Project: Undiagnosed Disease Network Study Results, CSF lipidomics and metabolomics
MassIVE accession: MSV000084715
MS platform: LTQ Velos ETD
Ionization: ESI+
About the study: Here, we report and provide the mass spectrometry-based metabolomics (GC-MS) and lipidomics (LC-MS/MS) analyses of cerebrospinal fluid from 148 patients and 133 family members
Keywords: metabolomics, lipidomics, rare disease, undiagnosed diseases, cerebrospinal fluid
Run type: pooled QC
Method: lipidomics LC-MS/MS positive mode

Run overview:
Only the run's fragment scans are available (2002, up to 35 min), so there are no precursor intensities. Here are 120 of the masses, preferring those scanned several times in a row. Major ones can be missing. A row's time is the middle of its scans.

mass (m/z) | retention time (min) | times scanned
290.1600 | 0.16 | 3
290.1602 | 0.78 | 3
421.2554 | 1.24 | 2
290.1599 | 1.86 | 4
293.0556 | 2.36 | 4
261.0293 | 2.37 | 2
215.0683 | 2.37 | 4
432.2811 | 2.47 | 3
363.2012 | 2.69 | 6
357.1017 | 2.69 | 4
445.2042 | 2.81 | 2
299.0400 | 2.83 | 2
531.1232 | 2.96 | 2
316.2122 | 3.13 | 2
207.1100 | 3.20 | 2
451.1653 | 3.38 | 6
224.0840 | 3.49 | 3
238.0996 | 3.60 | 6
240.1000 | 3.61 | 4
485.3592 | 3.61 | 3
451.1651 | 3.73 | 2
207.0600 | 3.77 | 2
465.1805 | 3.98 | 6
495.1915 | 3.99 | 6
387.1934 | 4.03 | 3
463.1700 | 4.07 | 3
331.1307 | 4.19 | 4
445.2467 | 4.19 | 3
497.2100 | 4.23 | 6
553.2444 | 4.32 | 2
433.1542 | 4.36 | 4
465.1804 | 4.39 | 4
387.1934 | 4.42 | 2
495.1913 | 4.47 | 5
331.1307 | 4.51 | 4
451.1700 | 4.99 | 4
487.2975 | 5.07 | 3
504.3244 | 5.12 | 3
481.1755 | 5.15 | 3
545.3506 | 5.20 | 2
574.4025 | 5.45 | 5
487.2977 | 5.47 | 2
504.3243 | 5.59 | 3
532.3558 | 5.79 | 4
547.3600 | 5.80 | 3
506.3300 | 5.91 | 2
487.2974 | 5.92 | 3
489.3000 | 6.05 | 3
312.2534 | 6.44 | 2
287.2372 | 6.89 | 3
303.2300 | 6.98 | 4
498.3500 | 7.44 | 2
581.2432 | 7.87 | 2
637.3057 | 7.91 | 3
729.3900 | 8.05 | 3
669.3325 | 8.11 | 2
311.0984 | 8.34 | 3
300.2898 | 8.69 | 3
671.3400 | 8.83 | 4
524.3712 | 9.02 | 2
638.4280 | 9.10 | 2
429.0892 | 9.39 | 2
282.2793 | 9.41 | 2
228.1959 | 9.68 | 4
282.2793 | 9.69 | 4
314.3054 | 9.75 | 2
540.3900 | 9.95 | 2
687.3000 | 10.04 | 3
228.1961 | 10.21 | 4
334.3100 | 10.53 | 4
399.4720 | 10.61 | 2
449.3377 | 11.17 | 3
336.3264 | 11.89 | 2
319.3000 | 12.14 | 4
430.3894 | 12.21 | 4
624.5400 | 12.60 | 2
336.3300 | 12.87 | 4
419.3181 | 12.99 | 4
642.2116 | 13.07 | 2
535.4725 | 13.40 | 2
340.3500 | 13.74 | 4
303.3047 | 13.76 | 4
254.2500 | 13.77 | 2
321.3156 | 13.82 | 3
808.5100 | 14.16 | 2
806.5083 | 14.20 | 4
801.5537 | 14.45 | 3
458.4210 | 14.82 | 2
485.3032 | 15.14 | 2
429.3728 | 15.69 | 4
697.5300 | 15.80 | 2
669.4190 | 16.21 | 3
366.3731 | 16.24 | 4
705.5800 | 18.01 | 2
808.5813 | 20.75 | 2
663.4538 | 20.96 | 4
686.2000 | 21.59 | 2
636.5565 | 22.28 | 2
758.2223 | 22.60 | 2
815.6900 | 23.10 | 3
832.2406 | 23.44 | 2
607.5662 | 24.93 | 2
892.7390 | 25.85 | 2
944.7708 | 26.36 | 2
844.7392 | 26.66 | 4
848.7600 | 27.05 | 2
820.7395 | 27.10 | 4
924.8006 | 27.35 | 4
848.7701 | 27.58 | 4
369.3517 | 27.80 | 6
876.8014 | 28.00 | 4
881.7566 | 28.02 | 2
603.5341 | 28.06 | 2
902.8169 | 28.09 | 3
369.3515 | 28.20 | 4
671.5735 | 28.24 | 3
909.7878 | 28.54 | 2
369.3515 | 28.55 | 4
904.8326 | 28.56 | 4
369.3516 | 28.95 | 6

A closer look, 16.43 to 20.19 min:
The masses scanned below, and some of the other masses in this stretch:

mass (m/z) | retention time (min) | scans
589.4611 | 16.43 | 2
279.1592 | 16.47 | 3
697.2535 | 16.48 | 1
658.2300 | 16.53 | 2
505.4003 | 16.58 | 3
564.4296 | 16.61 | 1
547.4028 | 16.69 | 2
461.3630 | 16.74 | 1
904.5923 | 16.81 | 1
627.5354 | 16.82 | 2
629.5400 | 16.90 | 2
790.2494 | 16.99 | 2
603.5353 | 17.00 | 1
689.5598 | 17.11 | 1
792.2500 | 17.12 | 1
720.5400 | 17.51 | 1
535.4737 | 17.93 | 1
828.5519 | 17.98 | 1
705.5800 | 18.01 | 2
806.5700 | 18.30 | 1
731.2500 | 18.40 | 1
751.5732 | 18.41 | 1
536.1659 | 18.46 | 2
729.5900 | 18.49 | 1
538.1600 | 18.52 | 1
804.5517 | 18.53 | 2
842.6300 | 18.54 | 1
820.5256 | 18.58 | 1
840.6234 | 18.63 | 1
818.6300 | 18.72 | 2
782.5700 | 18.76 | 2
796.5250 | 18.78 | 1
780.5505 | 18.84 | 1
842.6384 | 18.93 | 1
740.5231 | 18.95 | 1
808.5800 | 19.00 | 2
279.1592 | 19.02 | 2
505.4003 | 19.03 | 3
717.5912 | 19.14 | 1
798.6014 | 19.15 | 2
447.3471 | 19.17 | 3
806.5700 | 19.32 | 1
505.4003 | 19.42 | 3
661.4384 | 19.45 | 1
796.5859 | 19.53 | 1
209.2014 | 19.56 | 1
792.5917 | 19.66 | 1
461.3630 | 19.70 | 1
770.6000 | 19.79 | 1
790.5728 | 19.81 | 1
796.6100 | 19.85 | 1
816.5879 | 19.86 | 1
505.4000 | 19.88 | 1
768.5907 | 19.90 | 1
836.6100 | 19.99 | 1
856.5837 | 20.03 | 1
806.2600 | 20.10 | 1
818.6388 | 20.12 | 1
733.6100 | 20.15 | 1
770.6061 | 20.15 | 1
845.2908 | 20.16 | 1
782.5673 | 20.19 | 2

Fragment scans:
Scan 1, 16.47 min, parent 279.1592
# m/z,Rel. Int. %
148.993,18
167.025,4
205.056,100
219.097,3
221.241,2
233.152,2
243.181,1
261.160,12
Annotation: Ion formula C16H23O4+; adduct and structure open. This scan alone may not settle the call. Much of the strong signal is not assigned to this ion.

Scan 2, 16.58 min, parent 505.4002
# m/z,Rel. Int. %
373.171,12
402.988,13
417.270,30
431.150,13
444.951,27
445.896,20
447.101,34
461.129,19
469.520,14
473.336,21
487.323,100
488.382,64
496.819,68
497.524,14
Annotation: Ion formula probably C30H53N2O4+. This scan alone may not settle the call.

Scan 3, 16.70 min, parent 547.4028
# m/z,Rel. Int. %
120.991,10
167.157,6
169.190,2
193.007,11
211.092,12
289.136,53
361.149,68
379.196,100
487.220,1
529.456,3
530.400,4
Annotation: Ion formula probably C30H59O6S+. This scan alone may not settle the call. Much of the strong signal is not assigned to this ion.

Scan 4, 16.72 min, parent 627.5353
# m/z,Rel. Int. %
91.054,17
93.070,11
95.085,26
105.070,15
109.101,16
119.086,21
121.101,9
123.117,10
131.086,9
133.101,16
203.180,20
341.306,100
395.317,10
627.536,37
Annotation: Ion formula probably C41H71O4+.
Assigned peaks:
  627.536 = precursor
  395.317 = C24H43O4+
  341.306 = C21H41O3+
  203.180 = C15H23+
  133.101 = C10H13+
  131.086 = C10H11+
  123.117 = C9H15+
  121.101 = C9H13+
  119.086 = C9H11+
  109.101 = C8H13+
  105.070 = C8H9+
  95.085 = C7H11+
  93.070 = C7H9+
  91.054 = C7H7+

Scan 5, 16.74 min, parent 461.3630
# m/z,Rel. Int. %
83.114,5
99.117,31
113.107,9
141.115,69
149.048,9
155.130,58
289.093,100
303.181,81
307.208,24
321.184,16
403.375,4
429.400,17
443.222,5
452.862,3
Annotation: Ion formula probably C29H49O4+. This scan alone may not settle the call. Much of the strong signal is not assigned to this ion.

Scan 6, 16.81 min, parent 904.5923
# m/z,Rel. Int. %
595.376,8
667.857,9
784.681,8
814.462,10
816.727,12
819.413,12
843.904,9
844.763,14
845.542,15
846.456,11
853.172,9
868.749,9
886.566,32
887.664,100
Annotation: Ion formula probably C47H87NO13P+. Much of the strong signal is not assigned to this ion.

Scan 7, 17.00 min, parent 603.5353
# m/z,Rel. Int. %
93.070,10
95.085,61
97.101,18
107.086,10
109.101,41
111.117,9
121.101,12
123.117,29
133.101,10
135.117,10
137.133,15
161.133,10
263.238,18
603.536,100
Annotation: Likely formula C39H72O5 ([M+H-H2O]+, ion C39H71O4+). (p = 0.92). Class: Glycerolipids.
Assigned peaks:
  603.536 = precursor
  263.238 = C18H31O+
  161.133 = C12H17+
  137.133 = C10H17+
  135.117 = C10H15+
  133.101 = C10H13+
  123.117 = C9H15+
  121.101 = C9H13+
  111.117 = C8H15+
  109.101 = C8H13+
  107.086 = C8H11+
  97.101 = C7H13+
  95.085 = C7H11+
  93.070 = C7H9+

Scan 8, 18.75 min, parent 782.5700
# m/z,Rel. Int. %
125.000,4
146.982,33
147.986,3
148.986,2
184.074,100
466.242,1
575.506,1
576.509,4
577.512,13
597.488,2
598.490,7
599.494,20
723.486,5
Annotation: Ion formula C42H82NNaO8P+; adduct and structure open. (p = 0.97). Class: Glycerophospholipids.
Assigned peaks:
  146.982 = C2H5NaO4P+

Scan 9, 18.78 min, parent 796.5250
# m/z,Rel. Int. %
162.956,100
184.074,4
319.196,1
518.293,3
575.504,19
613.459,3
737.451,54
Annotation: Ion formula probably C42H80KNO8P+. (p = 0.50).
Assigned peaks:
  737.451 = C39H71KO8P+
  575.504 = C37H67O4+
  162.956 = C2H5KO4P+

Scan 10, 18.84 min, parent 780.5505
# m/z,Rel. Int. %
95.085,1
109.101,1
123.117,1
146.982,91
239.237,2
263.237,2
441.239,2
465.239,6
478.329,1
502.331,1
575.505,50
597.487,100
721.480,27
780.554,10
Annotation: Likely formula C42H80NO8P ([M+Na]+, ion C42H80NNaO8P+). (p = 0.83). Class: Glycerophospholipids.
Assigned peaks:
  780.554 = precursor
  721.480 = C39H71NaO8P+
  575.505 = C37H67O4+
  465.239 = C23H39NaO6P+
  146.982 = C2H5NaO4P+

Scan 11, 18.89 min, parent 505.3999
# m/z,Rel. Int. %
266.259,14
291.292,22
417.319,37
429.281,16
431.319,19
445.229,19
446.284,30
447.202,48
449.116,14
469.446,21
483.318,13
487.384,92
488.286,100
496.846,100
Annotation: Ion formula probably C30H53N2O4+. This scan alone may not settle the call.

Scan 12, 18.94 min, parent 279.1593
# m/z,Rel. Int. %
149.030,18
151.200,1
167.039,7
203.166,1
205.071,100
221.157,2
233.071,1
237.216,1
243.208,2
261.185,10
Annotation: Ion formula probably C16H23O4+. Much of the strong signal is not assigned to this ion.

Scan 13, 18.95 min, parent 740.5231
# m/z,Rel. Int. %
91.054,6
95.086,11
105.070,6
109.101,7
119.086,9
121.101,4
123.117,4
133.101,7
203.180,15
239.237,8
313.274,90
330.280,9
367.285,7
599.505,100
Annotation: Fragments are those of a phosphatidylethanolamine. Mass fits PE 36:4, C41H74NO8P, as [M+H]+.
Assigned peaks:
  599.505 = C39H67O4+
  367.285 = C22H39O4+
  330.280 = C22H36NO+
  313.274 = C19H37O3+
  239.237 = C16H31O+
  203.180 = C15H23+
  133.101 = C10H13+
  123.117 = C9H15+
  121.101 = C9H13+
  119.086 = C9H11+
  109.101 = C8H13+
  105.070 = C8H9+
  95.086 = C7H11+
  91.054 = C7H7+

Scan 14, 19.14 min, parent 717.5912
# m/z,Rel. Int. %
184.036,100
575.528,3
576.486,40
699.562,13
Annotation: Ion formula probably C40H82N2O6P+. This scan alone may not settle the call.

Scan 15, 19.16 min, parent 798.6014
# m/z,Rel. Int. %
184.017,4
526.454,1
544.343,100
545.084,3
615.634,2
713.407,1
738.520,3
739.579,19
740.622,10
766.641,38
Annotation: Likely formula C45H84NO8P ([M+H]+, ion C45H85NO8P+). This scan alone may not settle the call. (p = 0.92).
Assigned peaks:
  544.343 = C28H51NO7P+
  184.017 = C7H7NO3P+

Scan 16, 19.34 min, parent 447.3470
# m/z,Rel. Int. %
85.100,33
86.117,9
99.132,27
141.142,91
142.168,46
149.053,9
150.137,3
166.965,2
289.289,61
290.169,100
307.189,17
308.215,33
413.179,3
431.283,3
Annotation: Ion formula probably C28H47O4+. Much of the strong signal is not assigned to this ion.

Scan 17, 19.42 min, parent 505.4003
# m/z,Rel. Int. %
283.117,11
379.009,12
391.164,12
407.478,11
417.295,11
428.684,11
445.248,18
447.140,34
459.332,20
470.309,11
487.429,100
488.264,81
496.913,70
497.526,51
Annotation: Ion formula probably C30H53N2O4+. This scan alone may not settle the call. Much of the strong signal is not assigned to this ion.

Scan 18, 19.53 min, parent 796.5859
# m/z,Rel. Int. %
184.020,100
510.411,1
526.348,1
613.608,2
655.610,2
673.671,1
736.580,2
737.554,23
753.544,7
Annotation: Ion formula probably C45H83NO8P+. This scan alone may not settle the call.

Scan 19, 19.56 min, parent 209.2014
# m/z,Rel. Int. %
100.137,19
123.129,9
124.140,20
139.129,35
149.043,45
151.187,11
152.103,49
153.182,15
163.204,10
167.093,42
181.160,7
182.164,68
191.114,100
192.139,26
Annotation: Ion formula C13H25N2+; adduct and structure open. This scan alone may not settle the call.

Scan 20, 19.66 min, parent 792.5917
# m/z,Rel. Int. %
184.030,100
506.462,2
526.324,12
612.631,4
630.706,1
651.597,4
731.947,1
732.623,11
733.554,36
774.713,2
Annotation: Ion formula probably C46H83NO7P+. This scan alone may not settle the call.

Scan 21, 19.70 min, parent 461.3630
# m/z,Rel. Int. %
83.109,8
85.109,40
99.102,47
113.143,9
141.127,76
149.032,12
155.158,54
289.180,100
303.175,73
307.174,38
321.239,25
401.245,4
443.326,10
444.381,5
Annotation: Ion formula probably C29H49O4+.

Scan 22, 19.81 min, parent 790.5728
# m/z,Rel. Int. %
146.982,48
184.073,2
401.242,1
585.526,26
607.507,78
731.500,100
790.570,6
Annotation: Likely formula C44H82NO7P ([M+Na]+, ion C44H82NNaO7P+). (p = 0.77). Class: Glycerophospholipids.
Assigned peaks:
  790.570 = precursor
  731.500 = C41H73NaO7P+
  585.526 = C39H69O3+
  146.982 = C2H5NaO4P+

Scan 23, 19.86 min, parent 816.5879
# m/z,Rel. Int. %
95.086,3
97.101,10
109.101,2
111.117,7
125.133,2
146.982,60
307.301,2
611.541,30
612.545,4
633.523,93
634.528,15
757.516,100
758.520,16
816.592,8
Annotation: Likely formula C46H84NO7P ([M+Na]+, ion C46H84NNaO7P+). (p = 0.94).
Assigned peaks:
  816.592 = precursor
  757.516 = C43H75NaO7P+
  611.541 = C41H71O3+
  146.982 = C2H5NaO4P+
  111.117 = C8H15+
  97.101 = C7H13+

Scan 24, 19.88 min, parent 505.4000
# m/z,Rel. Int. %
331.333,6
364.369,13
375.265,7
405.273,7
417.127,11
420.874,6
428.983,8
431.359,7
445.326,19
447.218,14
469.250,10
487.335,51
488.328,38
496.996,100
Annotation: Ion formula probably C30H53N2O4+. This scan alone may not settle the call. Much of the strong signal is not assigned to this ion.

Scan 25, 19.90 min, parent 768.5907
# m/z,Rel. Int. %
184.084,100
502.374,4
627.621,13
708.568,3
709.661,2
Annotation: Ion formula probably C44H83NO7P+. This scan alone may not settle the call. Much of the strong signal is not assigned to this ion.

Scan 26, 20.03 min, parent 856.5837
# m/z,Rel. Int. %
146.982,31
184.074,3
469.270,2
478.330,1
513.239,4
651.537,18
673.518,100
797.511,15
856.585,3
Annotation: A weak lead: PC 40:6, C48H84NO8P, [M+Na]+. (p = 0.61).
Assigned peaks:
  856.585 = precursor
  797.511 = C45H75NaO8P+
  651.537 = C43H71O4+
  146.982 = C2H5NaO4P+

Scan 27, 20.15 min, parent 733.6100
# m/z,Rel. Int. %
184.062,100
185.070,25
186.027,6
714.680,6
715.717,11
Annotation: Ion formula probably C42H86O7P+. This scan alone may not settle the call. Much of the strong signal is not assigned to this ion.

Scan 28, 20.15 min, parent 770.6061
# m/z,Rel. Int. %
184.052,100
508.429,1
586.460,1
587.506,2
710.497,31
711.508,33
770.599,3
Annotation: Ion formula probably C44H85NO7P+. (p = 0.74) Class: Glycerophospholipids.

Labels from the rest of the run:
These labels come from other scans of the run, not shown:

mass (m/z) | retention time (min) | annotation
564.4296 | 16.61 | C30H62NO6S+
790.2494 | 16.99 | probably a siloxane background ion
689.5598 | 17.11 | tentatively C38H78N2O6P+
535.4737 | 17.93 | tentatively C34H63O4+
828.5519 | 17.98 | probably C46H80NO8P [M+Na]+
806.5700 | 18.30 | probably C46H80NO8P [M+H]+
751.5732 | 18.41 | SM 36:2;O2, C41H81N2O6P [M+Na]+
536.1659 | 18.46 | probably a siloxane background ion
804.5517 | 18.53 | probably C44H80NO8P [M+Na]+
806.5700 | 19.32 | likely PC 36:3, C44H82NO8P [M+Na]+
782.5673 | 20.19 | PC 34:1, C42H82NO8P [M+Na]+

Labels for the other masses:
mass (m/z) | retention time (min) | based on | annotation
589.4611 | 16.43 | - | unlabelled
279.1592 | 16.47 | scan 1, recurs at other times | probably C16H23O4+ (the spectrum may be mixed) (perhaps background, or a peak's tail)
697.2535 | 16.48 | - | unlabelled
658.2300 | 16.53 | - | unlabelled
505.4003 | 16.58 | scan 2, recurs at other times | tentatively C30H53N2O4+ (perhaps background, or a peak's tail)
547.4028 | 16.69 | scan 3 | tentatively C30H59O6S+ (the spectrum may be mixed)
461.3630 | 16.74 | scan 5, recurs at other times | tentatively C29H49O4+ (the spectrum may be mixed) (perhaps background, or a peak's tail)
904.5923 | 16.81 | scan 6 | tentatively C47H87NO13P+ (the spectrum may be mixed)
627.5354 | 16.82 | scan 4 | tentatively C41H71O4+
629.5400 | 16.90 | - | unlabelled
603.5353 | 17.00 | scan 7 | probably C39H72O5 [M+H-H2O]+
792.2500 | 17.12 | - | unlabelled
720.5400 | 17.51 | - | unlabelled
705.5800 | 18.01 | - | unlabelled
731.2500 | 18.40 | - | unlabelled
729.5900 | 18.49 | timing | probably [M+H]+ of the molecule that gives 751.5732 (SM 36:2;O2)
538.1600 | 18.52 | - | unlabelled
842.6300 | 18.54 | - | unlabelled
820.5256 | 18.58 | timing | probably [M+K]+ of the molecule that gives 804.5517 (C44H80NO8P)
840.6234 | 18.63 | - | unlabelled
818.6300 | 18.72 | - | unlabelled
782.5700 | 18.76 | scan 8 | C42H82NNaO8P+
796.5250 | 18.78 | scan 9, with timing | probably [M+K]+ of the molecule that gives 780.5505 (C42H80NO8P)
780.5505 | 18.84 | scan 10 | probably C42H80NO8P [M+Na]+
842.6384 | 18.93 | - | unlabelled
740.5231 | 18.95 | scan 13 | PE 36:4, C41H74NO8P [M+H]+
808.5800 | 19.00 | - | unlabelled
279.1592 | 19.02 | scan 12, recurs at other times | tentatively C16H23O4+ (the spectrum may be mixed) (perhaps background, or a peak's tail)
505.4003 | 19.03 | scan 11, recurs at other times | tentatively C30H53N2O4+ (perhaps background, or a peak's tail)
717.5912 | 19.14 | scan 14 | tentatively C40H82N2O6P+
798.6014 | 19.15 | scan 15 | probably C45H84NO8P [M+H]+
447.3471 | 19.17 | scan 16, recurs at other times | tentatively C28H47O4+ (the spectrum may be mixed) (perhaps background, or a peak's tail)
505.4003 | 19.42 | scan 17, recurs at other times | tentatively C30H53N2O4+ (the spectrum may be mixed) (perhaps background, or a peak's tail)
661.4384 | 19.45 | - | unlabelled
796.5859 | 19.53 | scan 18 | tentatively C45H83NO8P+
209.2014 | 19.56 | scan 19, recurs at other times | probably C13H25N2+ (perhaps background, or a peak's tail)
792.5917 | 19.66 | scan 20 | tentatively C46H83NO7P+
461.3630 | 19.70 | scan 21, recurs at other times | tentatively C29H49O4+ (perhaps background, or a peak's tail)
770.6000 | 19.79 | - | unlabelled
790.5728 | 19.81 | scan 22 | probably C44H82NO7P [M+Na]+
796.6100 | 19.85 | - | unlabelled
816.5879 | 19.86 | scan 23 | probably C46H84NO7P [M+Na]+
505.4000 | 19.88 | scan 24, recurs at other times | tentatively C30H53N2O4+ (the spectrum may be mixed) (perhaps background, or a peak's tail)
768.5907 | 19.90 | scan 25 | tentatively C44H83NO7P+ (the spectrum may be mixed)
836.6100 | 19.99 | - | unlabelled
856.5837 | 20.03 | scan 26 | tentatively PC 40:6, C48H84NO8P [M+Na]+
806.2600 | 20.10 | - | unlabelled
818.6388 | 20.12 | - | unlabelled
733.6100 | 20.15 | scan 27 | tentatively C42H86O7P+ (the spectrum may be mixed)
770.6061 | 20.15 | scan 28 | tentatively C44H85NO7P+
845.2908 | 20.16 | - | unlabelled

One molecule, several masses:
- At 18.41 min, 2 masses probably come from one molecule, SM 36:2;O2 (C41H81N2O6P): 751.5732 [M+Na]+ and 729.5900 [M+H]+.
- At 18.53 min, 2 masses probably come from one molecule, C44H80NO8P: 804.5517 [M+Na]+ and 820.5256 [M+K]+.
- At 18.84 min, 2 masses probably come from one molecule, C42H80NO8P: 780.5505 [M+Na]+ and 796.5250 [M+K]+.